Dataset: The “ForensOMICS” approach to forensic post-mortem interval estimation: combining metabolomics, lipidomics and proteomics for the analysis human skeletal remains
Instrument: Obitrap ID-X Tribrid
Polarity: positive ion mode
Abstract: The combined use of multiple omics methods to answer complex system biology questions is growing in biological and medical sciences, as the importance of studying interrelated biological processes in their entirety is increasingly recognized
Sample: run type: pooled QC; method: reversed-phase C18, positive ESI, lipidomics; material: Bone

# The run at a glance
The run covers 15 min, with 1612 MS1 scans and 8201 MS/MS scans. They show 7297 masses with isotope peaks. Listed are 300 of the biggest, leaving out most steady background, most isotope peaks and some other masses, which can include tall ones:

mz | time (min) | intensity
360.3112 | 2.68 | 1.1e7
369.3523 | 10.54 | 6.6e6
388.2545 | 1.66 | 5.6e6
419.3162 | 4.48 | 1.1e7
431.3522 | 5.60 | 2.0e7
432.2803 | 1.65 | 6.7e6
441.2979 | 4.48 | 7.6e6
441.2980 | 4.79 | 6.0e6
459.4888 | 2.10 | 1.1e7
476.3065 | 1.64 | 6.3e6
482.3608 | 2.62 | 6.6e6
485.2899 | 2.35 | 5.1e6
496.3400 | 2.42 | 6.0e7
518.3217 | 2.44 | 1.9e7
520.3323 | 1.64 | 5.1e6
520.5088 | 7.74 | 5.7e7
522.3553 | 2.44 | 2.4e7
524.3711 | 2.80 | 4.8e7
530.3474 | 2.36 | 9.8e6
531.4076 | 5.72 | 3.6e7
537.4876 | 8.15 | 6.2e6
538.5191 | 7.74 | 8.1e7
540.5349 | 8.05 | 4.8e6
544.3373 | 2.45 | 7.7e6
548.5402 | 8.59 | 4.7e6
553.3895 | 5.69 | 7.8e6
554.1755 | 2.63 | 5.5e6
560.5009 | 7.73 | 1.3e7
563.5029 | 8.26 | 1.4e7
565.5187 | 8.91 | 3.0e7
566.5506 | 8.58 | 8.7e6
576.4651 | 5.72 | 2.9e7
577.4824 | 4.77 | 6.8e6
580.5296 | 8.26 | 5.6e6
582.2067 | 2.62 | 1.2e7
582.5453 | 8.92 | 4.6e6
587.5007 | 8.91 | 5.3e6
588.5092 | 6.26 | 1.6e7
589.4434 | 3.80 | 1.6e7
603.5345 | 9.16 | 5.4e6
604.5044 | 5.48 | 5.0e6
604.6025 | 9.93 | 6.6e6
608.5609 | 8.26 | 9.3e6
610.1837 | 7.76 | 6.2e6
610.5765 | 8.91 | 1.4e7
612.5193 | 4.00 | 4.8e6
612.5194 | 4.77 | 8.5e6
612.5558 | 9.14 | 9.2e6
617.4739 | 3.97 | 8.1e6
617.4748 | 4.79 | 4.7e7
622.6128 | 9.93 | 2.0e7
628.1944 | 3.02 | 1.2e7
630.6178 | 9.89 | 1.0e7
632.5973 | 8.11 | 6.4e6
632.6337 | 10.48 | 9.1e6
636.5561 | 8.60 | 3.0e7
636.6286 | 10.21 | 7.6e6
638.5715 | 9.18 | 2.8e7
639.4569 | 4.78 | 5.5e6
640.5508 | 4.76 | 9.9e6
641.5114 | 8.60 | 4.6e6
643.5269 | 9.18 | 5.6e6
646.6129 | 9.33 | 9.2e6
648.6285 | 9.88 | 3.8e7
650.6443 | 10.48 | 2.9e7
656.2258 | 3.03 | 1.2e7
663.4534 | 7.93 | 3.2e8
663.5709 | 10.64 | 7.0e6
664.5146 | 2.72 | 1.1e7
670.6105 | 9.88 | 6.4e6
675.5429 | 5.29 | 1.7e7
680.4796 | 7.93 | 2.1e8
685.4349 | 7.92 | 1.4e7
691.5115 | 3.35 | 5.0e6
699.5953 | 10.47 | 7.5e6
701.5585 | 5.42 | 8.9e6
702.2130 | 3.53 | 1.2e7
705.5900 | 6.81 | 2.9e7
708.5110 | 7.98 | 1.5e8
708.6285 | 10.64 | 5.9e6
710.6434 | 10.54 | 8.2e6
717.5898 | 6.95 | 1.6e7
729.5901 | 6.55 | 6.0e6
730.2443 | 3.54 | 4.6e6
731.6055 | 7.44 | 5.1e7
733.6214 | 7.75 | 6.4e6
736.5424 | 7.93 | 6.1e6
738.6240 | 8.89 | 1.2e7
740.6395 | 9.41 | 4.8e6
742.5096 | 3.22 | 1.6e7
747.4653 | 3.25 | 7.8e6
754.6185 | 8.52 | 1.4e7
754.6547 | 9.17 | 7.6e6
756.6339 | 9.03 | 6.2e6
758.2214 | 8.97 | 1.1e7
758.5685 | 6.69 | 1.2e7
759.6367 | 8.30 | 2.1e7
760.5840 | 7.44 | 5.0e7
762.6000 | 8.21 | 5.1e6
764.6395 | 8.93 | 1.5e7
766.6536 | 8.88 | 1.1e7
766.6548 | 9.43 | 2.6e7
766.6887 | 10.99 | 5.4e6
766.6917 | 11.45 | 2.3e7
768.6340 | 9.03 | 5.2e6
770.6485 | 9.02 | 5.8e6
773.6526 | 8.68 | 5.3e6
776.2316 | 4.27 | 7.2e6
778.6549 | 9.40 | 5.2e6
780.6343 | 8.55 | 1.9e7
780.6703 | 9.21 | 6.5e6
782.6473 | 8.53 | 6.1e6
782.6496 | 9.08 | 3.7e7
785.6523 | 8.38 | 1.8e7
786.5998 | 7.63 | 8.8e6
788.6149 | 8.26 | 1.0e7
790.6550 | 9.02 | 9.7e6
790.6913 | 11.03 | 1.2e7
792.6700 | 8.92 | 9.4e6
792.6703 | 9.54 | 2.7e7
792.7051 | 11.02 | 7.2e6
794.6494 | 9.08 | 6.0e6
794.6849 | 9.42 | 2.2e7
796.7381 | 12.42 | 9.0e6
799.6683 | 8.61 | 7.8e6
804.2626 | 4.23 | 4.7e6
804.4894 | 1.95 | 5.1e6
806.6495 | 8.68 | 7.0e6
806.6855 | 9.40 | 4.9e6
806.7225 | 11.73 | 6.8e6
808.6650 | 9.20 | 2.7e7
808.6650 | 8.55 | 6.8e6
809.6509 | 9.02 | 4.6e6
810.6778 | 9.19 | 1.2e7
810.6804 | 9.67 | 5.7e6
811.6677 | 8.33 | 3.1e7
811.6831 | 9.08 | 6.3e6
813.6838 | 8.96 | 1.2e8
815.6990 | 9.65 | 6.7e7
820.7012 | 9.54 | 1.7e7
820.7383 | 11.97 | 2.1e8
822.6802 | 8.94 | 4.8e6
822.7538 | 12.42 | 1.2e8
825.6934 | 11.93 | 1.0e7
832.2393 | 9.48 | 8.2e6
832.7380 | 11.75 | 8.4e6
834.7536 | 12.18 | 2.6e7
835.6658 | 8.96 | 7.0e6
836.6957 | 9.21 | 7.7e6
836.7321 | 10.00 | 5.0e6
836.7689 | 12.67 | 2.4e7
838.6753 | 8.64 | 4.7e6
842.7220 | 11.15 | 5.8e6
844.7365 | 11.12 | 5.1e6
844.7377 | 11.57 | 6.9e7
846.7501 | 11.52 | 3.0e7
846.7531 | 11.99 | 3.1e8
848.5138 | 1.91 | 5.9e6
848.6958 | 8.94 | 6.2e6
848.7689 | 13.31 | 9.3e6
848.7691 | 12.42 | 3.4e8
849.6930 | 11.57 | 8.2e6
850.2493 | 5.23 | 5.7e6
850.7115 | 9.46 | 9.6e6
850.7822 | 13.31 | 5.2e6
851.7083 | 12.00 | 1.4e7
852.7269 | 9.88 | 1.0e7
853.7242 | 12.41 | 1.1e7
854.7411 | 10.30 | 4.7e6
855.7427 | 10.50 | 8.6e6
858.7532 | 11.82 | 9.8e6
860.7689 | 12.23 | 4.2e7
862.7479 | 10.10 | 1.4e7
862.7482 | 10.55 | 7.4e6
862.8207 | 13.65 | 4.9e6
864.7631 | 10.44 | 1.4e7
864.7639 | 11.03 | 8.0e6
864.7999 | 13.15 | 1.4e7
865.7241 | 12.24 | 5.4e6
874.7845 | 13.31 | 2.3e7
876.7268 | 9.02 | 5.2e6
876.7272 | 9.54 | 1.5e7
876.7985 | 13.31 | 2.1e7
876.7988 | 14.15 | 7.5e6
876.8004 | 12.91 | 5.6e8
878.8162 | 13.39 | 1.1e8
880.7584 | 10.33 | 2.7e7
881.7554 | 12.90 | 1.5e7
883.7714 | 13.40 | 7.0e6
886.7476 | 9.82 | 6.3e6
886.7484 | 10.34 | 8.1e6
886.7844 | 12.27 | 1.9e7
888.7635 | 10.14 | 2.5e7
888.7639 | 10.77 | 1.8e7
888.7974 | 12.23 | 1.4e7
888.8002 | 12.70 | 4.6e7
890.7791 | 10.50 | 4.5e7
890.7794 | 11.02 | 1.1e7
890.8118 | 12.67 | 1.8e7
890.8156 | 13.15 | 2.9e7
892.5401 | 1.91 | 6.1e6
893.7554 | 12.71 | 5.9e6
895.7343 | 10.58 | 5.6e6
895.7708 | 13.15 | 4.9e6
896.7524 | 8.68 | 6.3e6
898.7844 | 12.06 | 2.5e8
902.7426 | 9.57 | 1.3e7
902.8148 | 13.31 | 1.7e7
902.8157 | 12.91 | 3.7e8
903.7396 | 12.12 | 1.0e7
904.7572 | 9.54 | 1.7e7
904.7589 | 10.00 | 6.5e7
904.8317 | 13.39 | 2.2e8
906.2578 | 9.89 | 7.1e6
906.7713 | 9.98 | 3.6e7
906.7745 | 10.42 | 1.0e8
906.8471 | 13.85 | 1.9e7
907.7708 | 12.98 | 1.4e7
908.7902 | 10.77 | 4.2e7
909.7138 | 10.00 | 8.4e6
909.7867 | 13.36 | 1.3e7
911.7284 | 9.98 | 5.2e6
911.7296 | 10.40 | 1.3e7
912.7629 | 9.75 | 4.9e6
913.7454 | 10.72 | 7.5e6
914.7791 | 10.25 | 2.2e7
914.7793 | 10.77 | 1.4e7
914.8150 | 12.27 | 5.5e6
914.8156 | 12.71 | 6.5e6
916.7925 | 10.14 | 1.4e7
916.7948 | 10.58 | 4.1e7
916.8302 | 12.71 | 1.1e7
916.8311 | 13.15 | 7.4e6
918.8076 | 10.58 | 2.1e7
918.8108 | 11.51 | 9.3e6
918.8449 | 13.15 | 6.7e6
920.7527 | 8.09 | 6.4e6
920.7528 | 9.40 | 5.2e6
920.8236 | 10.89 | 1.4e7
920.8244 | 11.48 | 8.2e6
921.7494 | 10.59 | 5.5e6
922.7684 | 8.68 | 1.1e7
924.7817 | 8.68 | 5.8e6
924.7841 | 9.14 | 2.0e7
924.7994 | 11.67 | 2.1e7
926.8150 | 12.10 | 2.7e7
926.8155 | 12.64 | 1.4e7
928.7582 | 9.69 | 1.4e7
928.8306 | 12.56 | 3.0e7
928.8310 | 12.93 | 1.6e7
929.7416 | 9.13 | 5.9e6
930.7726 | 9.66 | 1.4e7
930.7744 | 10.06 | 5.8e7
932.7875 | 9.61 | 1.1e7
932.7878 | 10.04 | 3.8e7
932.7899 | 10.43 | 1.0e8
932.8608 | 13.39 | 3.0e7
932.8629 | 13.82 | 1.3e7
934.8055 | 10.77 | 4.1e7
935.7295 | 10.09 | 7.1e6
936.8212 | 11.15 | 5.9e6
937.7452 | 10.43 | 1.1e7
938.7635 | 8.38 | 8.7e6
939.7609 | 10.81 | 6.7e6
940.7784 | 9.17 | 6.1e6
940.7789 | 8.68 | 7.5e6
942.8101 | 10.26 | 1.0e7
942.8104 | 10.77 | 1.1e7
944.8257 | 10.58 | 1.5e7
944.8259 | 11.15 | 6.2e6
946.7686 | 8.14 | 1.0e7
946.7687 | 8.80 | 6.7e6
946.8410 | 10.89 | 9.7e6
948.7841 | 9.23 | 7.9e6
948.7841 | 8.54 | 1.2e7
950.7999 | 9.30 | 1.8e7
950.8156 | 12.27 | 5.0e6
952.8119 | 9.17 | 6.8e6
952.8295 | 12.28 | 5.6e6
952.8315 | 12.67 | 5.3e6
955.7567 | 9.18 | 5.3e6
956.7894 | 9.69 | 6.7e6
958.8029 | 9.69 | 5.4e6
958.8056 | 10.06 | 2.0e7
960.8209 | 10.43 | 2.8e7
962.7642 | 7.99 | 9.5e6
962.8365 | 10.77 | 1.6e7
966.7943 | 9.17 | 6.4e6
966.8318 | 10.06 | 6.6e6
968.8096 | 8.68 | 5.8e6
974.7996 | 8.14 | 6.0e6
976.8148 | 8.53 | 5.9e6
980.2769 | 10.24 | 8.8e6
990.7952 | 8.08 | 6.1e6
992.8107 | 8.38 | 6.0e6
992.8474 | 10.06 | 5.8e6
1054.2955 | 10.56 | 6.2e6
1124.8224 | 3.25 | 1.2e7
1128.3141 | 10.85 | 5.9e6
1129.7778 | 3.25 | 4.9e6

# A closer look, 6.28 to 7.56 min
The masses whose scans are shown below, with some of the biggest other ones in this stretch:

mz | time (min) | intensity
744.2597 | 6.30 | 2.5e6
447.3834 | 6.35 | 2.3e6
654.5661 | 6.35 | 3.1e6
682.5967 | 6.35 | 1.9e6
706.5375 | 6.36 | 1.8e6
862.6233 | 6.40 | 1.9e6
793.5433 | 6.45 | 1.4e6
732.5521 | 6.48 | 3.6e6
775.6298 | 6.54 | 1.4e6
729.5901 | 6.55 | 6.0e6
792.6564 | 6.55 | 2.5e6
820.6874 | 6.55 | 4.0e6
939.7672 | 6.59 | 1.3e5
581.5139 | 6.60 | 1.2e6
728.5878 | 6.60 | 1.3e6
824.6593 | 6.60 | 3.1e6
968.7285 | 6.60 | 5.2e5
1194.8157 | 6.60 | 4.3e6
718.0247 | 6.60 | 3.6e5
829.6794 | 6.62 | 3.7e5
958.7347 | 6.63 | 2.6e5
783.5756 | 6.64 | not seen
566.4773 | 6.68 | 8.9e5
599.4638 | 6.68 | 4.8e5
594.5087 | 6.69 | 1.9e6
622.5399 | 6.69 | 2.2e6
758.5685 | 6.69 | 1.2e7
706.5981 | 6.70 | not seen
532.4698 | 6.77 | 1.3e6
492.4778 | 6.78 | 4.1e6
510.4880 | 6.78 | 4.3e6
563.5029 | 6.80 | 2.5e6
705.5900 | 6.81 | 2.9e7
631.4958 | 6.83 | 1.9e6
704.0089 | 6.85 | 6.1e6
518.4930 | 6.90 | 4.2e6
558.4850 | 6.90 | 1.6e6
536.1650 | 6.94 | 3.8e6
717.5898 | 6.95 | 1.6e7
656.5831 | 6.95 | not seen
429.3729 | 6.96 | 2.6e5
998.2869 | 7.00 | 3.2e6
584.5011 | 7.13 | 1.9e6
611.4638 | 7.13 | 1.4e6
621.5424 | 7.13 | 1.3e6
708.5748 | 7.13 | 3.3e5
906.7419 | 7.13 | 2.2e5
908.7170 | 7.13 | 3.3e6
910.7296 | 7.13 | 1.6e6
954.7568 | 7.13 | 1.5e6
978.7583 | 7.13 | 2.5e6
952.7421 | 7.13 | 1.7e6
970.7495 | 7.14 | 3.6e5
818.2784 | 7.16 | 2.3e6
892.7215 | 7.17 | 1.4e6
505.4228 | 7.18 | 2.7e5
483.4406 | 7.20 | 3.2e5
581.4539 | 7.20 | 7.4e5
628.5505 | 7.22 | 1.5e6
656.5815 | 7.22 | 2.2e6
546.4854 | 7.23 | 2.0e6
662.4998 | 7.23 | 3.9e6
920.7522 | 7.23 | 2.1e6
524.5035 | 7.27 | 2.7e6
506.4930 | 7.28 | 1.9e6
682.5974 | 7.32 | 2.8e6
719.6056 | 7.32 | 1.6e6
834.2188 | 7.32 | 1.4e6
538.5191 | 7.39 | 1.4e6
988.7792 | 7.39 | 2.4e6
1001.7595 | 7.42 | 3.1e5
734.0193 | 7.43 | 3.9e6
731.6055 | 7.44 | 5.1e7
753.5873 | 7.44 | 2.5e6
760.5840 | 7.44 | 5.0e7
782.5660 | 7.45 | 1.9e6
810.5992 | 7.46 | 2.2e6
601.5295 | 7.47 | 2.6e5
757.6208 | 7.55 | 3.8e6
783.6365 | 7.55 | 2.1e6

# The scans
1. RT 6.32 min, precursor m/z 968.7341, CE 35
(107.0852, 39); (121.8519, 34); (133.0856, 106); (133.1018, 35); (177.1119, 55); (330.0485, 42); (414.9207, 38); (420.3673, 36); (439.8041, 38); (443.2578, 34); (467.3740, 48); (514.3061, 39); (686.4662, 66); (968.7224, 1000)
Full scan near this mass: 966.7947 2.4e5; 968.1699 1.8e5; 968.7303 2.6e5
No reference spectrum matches. Formula: undetermined. Low-mass fragments fit 107.0852 C8H11+.

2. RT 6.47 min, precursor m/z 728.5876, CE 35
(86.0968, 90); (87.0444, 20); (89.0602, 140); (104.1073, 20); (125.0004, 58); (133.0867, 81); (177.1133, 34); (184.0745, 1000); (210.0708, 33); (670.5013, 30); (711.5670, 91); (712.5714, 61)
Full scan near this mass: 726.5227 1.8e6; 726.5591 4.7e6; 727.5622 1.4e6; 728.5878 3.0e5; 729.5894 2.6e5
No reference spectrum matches. Formula: undetermined. Low-mass fragments fit 89.0602 C4H9O2+, 86.0968 C5H12N+.

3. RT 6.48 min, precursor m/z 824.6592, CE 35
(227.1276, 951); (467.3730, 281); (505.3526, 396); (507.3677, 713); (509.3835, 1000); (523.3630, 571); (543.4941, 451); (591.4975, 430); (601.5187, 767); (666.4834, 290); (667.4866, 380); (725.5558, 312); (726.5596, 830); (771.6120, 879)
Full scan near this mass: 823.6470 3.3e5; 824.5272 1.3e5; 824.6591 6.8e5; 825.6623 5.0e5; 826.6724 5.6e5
Composition C48H90NO9+; not identified further. Confidence 0.90.
Peak formulas, by exact mass: 227.1276 C12H19O4+ | 467.3730 C28H51O5+ | 507.3677 C30H51O6+ | 509.3835 C30H53O6+ | 523.3630 C30H51O7+ | 591.4975 C37H67O5+ | 601.5187 C39H69O4+ | 725.5558 C42H77O9+ (C6H13N lost) | 726.5596 C42H78O9+• | 771.6120 C48H83O7+ (2 H2O + NH3 lost)

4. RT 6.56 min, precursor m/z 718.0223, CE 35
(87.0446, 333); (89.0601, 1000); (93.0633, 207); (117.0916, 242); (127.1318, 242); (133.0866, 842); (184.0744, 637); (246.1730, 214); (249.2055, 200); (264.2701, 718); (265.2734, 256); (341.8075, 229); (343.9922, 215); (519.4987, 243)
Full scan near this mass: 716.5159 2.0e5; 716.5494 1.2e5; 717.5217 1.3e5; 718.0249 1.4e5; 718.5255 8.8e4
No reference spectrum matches. Formula: undetermined. Low-mass fragments fit 89.0601 C4H9O2+, 87.0446 C4H7O2+. The spectrum may be mixed.

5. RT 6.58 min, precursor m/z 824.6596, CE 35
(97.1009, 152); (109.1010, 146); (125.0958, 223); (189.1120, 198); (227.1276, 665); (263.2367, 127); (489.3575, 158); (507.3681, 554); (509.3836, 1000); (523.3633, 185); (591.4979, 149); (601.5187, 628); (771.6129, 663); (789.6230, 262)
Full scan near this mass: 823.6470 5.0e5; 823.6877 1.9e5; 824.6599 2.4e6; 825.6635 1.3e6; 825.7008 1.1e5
Ion formula probably C48H90NO9+.
Peak formulas, by exact mass: 97.1009 C7H13+ | 109.1010 C8H13+ | 125.0958 C8H13O+ | 189.1120 C9H17O4+ | 227.1276 C12H19O4+ | 263.2367 C18H31O+ | 507.3681 C30H51O6+ | 509.3836 C30H53O6+ | 523.3633 C30H51O7+ | 591.4979 C37H67O5+ | 601.5187 C39H69O4+ | 771.6129 C48H83O7+ (2 H2O + NH3 lost) | 789.6230 C48H85O8+ (H2O + NH3 lost)

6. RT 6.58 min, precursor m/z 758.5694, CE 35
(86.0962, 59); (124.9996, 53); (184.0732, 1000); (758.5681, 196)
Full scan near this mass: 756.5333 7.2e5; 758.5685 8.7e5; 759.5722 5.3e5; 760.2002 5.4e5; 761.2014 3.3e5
[M+H]+ of PC 34:2, C42H80NO8P (rule-based lipid annotation).
Peak formulas, by exact mass: 86.0962 C5H12N+ | 124.9996 C2H6O4P+ | 184.0732 C5H15NO4P+ | 758.5681 C42H81NO8P+ precursor

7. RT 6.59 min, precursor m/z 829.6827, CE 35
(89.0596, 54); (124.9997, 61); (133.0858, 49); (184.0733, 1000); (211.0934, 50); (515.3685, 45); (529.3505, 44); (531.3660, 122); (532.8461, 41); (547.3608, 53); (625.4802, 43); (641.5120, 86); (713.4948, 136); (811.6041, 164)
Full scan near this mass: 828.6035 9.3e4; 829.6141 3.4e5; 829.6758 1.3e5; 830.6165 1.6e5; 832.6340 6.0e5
Ion formula probably C47H94N2O7P+. This scan alone may not settle the call. Confidence 0.79. The spectrum may be mixed.
Peak formulas, by exact mass: 124.9997 C2H6O4P+ | 184.0733 C5H15NO4P+

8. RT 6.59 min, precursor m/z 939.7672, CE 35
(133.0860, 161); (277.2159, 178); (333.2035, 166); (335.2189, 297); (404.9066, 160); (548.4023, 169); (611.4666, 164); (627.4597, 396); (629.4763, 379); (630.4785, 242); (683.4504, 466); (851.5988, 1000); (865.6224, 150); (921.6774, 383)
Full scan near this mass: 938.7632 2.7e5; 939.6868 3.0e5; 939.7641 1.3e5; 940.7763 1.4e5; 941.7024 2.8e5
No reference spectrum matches. Formula: undetermined. The spectrum may be mixed.

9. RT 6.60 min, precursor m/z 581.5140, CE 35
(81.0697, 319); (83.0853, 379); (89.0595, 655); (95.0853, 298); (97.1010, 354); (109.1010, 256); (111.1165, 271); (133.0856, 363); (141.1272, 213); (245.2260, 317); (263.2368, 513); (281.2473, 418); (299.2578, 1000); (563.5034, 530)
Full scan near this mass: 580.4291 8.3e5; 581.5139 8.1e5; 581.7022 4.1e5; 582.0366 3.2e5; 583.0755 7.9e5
Ion formula probably C36H69O5+. This ion alone may not settle the call. Confidence 0.50. The spectrum may be mixed.
Peak formulas, by exact mass: 81.0697 C6H9+ | 83.0853 C6H11+ | 95.0853 C7H11+ | 97.1010 C7H13+ | 109.1010 C8H13+ | 111.1165 C8H15+ | 141.1272 C9H17O+ | 245.2260 C18H29+ | 263.2368 C18H31O+ | 281.2473 C18H33O2+ | 299.2578 C18H35O3+ | 563.5034 C36H67O4+ (H2O lost)

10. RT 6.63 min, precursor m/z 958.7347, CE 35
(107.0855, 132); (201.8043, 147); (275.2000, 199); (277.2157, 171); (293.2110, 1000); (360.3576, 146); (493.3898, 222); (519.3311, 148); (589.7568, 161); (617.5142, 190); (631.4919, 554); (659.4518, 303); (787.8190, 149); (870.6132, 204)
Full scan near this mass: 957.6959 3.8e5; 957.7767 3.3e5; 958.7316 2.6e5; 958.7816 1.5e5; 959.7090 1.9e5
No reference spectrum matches. Formula: undetermined. Low-mass fragments fit 107.0855 C8H11+. The spectrum may be mixed.

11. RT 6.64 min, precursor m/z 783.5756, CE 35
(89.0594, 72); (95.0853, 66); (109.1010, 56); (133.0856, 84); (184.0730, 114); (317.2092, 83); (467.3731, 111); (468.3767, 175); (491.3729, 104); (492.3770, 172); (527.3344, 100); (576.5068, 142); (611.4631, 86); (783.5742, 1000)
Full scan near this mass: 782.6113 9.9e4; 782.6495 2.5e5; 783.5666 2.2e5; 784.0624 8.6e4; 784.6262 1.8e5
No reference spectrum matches. Formula: undetermined. Low-mass fragments fit 109.1010 C8H13+, 95.0853 C7H11+, 89.0594 C4H9O2+.

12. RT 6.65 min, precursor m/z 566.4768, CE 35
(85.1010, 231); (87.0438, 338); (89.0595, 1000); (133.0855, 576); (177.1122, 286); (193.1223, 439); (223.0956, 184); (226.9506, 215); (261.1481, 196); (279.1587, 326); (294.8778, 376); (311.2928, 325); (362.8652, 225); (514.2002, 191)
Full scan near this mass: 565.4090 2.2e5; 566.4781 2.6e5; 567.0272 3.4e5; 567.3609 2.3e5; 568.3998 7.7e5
Ion formula probably C34H64NO5+. This scan alone may not settle the call. Confidence 0.74. The spectrum may be mixed.
Peak formulas, by exact mass: 85.1010 C6H13+ | 87.0438 C4H7O2+ | 193.1223 C12H17O2+ | 223.0956 C12H15O4+ | 261.1481 C16H21O3+ | 279.1587 C16H23O4+ | 311.2928 C20H39O2+

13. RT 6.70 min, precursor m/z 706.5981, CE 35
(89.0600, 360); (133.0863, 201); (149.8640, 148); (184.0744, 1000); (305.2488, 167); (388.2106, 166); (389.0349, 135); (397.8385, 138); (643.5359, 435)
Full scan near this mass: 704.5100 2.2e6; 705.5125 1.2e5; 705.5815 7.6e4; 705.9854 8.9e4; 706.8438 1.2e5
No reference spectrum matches. Formula: undetermined. Low-mass fragments fit 89.0600 C4H9O2+.

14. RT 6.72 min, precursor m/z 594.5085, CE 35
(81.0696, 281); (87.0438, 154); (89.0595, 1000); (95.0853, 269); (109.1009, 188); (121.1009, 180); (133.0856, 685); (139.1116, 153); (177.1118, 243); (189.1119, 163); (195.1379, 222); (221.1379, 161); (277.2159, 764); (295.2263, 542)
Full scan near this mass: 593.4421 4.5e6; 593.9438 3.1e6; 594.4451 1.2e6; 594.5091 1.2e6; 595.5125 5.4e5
C36H68NO5+; most likely C36H64O5 as [M+NH4]+. No structure assigned. Confidence 0.82. The spectrum may be mixed.
Peak formulas, by exact mass: 81.0696 C6H9+ | 87.0438 C4H7O2+ | 95.0853 C7H11+ | 109.1009 C8H13+ | 121.1009 C9H13+ | 139.1116 C9H15O+ | 189.1119 C9H17O4+ | 195.1379 C12H19O2+ | 277.2159 C18H29O2+ | 295.2263 C18H31O3+

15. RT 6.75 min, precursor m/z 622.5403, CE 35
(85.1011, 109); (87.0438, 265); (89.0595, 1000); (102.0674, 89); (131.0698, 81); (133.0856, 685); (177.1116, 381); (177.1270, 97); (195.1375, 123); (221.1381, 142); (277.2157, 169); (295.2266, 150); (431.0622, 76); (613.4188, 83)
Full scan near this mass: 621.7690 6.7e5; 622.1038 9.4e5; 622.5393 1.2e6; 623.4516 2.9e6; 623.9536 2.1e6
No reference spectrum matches. Formula: undetermined. Low-mass fragments fit 131.0698 C6H11O3+, 89.0595 C4H9O2+, 87.0438 C4H7O2+, 85.1011 C6H13+. The spectrum may be mixed.

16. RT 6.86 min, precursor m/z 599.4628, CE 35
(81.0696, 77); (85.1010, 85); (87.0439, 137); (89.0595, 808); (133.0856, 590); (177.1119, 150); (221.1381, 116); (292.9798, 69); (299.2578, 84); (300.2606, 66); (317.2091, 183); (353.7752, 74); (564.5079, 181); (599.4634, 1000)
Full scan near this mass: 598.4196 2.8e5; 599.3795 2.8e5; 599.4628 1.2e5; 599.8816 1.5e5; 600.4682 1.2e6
Appears at about the same time as scan 14, and together they fit one molecule, C36H64O5, as [M+NH4]+ there and [M+Na]+ here. Without that clue: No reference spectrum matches. Formula: undetermined. Low-mass fragments fit 89.0595 C4H9O2+, 87.0439 C4H7O2+, 85.1010 C6H13+, 81.0696 C6H9+. The spectrum may be mixed.

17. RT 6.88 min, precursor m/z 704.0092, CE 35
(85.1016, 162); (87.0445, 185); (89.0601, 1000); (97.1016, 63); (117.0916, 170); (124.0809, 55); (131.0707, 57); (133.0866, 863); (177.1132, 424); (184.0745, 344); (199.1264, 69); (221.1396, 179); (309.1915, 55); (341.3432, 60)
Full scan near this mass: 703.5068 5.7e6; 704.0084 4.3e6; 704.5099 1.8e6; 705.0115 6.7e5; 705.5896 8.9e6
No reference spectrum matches. Formula: undetermined. Low-mass fragments fit 97.1016 C7H13+, 89.0601 C4H9O2+, 87.0445 C4H7O2+, 85.1016 C6H13+. The spectrum may be mixed.

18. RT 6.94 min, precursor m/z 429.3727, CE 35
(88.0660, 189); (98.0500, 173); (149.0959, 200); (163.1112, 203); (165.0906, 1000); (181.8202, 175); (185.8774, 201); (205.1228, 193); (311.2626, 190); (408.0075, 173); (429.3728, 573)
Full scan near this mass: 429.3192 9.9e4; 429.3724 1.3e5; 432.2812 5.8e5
Ion formula probably C29H49O2+. Confidence 0.79.
Peak formulas, by exact mass: 149.0959 C10H13O+ | 163.1112 C11H15O+ | 165.0906 C10H13O2+ | 205.1228 C13H17O2+ | 429.3728 C29H49O2+ precursor

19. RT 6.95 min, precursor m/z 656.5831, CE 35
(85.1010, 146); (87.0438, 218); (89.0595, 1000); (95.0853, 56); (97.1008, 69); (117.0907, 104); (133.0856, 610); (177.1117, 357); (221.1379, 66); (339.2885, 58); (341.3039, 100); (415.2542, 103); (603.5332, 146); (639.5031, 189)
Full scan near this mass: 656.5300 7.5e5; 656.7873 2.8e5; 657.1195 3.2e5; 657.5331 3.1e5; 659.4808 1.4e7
C39H78NO6+; most likely C39H74O6 as [M+NH4]+. No structure assigned. Confidence 0.76.
Peak formulas, by exact mass: 85.1010 C6H13+ | 87.0438 C4H7O2+ | 95.0853 C7H11+ | 97.1008 C7H13+ | 117.0907 C6H13O2+ | 339.2885 C21H39O3+ | 341.3039 C21H41O3+ | 603.5332 C39H71O4+ (2 H2O + NH3 lost)

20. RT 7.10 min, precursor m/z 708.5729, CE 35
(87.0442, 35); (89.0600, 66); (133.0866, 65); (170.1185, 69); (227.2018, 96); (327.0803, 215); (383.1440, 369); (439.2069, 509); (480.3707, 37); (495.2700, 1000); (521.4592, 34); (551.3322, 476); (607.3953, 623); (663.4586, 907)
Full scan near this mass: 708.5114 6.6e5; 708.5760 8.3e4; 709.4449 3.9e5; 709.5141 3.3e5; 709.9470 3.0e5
Composition C38H80N2O7P+; not identified further. The selected precursor is its M+1 isotope peak. The spectrum may be mixed.

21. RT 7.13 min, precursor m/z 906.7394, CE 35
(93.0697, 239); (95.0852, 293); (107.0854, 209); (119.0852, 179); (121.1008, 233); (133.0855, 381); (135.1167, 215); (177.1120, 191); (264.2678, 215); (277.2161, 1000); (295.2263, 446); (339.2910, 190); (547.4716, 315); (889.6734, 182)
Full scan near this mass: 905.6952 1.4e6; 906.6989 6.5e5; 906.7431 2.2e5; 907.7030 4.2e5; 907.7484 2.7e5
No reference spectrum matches. Formula: undetermined. Low-mass fragments fit 135.1167 C10H15+, 121.1008 C9H13+, 119.0852 C9H11+, 107.0854 C8H11+, 95.0852 C7H11+, 93.0697 C7H9+. The spectrum may be mixed.

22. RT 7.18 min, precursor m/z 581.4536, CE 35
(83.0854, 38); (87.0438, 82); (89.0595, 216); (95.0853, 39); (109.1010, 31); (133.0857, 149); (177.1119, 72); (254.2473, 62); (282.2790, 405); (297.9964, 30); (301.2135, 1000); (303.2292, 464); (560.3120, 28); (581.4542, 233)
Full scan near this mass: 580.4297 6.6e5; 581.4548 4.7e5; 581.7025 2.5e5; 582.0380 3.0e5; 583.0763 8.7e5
Ion formula probably C36H62NaO4+. The call may need more than this one scan. Confidence 0.59. The spectrum may be mixed.
Possible structures for C36H62O4 [M+Na]+ (probability): FAHFA 18:2/18:2, CCCCCC=CCC=CCCCCCCCC(=O)OC(C=CCC=CCCCCC)CCCCCCC(=O)O (12%) | CCCCCC=CCC=CCCCCCCCC(=O)OC(C=CC=CCCCCCCCC(=O)O)CCCCC (7%) | none of these (81%)
Peak formulas, by exact mass: 87.0438 C4H7O2+ | 301.2135 C18H30NaO2+ | 303.2292 C18H32NaO2+ | 581.4542 C36H62NaO4+ precursor

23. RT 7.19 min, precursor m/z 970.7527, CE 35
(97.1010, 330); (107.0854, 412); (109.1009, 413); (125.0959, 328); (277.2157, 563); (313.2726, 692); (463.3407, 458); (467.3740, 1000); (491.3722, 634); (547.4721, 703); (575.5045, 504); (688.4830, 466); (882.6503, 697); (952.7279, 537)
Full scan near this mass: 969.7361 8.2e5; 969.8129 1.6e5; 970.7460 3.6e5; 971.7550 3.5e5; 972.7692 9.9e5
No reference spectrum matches. Formula: undetermined. Low-mass fragments fit 125.0959 C8H13O+, 109.1009 C8H13+, 107.0854 C8H11+, 97.1010 C7H13+.

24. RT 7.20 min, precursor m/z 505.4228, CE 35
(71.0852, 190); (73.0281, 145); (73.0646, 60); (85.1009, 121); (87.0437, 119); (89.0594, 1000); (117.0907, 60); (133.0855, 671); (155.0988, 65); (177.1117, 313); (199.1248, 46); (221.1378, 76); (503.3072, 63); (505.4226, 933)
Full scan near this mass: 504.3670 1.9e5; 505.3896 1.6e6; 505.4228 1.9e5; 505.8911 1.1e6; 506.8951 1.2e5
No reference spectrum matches. Formula: undetermined. Low-mass fragments fit 117.0907 C6H13O2+, 89.0594 C4H9O2+, 87.0437 C4H7O2+, 85.1009 C6H13+, 73.0646 C4H9O+, 73.0281 C3H5O2+, 71.0852 C5H11+. The spectrum may be mixed.

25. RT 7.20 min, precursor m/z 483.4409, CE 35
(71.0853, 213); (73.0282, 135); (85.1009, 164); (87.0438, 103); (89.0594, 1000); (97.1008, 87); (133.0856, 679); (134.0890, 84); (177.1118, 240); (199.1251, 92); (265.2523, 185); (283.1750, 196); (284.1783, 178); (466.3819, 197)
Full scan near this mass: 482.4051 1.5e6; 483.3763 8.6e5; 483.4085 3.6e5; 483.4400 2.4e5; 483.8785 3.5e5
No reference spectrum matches. Formula: undetermined. Low-mass fragments fit 97.1008 C7H13+, 89.0594 C4H9O2+, 87.0438 C4H7O2+, 85.1009 C6H13+, 73.0282 C3H5O2+, 71.0853 C5H11+. The spectrum may be mixed.

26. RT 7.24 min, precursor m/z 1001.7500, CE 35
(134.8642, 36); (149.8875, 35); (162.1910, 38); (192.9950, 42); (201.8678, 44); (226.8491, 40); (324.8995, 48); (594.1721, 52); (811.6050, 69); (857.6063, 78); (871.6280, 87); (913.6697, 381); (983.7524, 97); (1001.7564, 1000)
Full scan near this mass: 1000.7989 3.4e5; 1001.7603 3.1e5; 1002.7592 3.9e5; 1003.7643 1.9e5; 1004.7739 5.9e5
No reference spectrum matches. Formula: undetermined.

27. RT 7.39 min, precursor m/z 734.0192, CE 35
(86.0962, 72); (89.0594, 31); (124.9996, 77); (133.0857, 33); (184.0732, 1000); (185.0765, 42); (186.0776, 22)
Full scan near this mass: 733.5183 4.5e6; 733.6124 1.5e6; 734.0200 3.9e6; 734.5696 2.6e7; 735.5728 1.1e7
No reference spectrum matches. Ranked ion formulas (unconfirmed): C20H21N3O25P+, score 0.09. Low-mass fragments fit 86.0962 C5H12N+. The spectrum may be mixed.

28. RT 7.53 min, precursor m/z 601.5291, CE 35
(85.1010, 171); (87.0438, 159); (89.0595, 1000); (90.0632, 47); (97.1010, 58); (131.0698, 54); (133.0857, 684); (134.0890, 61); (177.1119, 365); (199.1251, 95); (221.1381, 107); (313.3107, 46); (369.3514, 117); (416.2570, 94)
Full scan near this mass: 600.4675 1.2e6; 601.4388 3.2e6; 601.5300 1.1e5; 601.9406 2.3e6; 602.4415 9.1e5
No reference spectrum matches. Formula: undetermined. Low-mass fragments fit 131.0698 C6H11O3+, 97.1010 C7H13+, 89.0595 C4H9O2+, 87.0438 C4H7O2+, 85.1010 C6H13+. The spectrum may be mixed.

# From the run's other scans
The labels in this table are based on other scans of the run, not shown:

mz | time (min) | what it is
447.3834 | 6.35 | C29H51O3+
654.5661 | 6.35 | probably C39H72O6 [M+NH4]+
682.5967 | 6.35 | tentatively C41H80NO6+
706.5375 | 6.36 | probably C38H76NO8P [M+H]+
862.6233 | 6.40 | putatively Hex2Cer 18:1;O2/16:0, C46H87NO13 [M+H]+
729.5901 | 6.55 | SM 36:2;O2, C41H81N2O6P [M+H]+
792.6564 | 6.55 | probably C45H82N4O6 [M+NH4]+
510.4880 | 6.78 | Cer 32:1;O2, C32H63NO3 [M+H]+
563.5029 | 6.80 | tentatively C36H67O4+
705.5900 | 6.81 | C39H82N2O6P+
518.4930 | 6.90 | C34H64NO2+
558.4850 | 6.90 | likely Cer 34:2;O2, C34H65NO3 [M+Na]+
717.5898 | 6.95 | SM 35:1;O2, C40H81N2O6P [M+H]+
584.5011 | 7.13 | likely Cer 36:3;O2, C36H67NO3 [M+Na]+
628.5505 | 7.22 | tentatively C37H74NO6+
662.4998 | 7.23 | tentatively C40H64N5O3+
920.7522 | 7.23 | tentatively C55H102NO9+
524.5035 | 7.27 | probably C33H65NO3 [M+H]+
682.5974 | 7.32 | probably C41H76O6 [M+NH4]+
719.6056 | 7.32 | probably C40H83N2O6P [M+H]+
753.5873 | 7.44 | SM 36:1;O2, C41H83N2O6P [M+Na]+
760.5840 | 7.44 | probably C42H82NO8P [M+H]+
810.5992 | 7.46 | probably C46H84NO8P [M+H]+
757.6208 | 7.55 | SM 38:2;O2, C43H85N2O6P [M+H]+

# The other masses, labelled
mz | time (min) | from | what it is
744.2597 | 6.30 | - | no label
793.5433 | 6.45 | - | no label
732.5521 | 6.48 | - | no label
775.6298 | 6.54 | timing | probably [M+H]+ of the molecule that gives 792.6564 (C45H82N4O6)
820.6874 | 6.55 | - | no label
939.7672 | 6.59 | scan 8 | no label
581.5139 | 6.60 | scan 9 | tentatively C36H69O5+ (the spectrum may be mixed)
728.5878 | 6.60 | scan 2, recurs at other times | no label (perhaps background, or a peak's tail)
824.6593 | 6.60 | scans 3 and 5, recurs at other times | C48H90NO9+ (perhaps background, or a peak's tail)
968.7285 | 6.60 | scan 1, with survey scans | probably an isotope peak of 967.7184
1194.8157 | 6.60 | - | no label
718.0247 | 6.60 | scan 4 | no label
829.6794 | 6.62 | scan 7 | tentatively C47H94N2O7P+ (the spectrum may be mixed)
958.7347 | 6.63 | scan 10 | no label
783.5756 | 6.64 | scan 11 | no label
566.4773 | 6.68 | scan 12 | tentatively C34H64NO5+ (the spectrum may be mixed)
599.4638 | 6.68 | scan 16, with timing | probably [M+Na]+ of the molecule that gives 594.5087 (C36H64O5)
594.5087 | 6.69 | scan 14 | probably C36H64O5 [M+NH4]+ (the spectrum may be mixed)
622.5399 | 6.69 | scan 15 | no label
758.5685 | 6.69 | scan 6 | PC 34:2, C42H80NO8P [M+H]+
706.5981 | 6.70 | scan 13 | no label
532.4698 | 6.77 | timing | probably [M+Na]+ of the molecule that gives 510.4880 (Cer 32:1;O2)
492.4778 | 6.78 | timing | probably [M+H-H2O]+ of the molecule that gives 510.4880 (Cer 32:1;O2)
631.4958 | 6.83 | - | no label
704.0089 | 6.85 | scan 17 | no label
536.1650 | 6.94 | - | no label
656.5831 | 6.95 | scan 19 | probably C39H74O6 [M+NH4]+ (not in the survey scan, so doubtful)
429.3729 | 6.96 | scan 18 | tentatively C29H49O2+
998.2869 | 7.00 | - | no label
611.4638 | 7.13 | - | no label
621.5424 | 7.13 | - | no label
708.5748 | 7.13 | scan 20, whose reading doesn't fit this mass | no label
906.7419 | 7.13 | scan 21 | no label
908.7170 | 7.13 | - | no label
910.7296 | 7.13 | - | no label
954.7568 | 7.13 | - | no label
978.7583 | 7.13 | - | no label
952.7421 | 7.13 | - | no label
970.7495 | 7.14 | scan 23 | no label
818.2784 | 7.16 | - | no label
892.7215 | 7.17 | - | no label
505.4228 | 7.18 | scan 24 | no label
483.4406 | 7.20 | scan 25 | no label
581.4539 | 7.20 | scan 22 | tentatively C36H62NaO4+ (the spectrum may be mixed)
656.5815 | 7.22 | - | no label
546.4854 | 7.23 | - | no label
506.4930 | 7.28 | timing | probably [M+H-H2O]+ of the molecule that gives 524.5035 (C33H65NO3)
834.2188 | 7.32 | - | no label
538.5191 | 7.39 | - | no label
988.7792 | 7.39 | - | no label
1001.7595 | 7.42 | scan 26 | no label
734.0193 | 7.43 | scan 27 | no label
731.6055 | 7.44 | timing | probably [M+H]+ of the molecule that gives 753.5873 (SM 36:1;O2)
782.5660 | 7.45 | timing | probably [M+Na]+ of the molecule that gives 760.5840 (C42H82NO8P)
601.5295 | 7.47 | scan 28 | no label
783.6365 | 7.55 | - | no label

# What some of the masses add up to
- At 6.55 min, 2 masses probably come from one molecule, C45H82N4O6: 792.6564 [M+NH4]+ and 775.6298 [M+H]+.
- At 6.69 min, 2 masses probably come from one molecule, C36H64O5: 594.5087 [M+NH4]+ and 599.4638 [M+Na]+.
- At 6.78 min, 3 masses probably come from one molecule, Cer 32:1;O2 (C32H63NO3): 510.4880 [M+H]+, 532.4698 [M+Na]+ and 492.4778 [M+H-H2O]+.
- At 7.27 min, 2 masses probably come from one molecule, C33H65NO3: 524.5035 [M+H]+ and 506.4930 [M+H-H2O]+.
- At 7.44 min, 2 masses probably come from one molecule, SM 36:1;O2 (C41H83N2O6P): 753.5873 [M+Na]+ and 731.6055 [M+H]+.
- At 7.44 min, 2 masses probably come from one molecule, C42H82NO8P: 760.5840 [M+H]+ and 782.5660 [M+Na]+.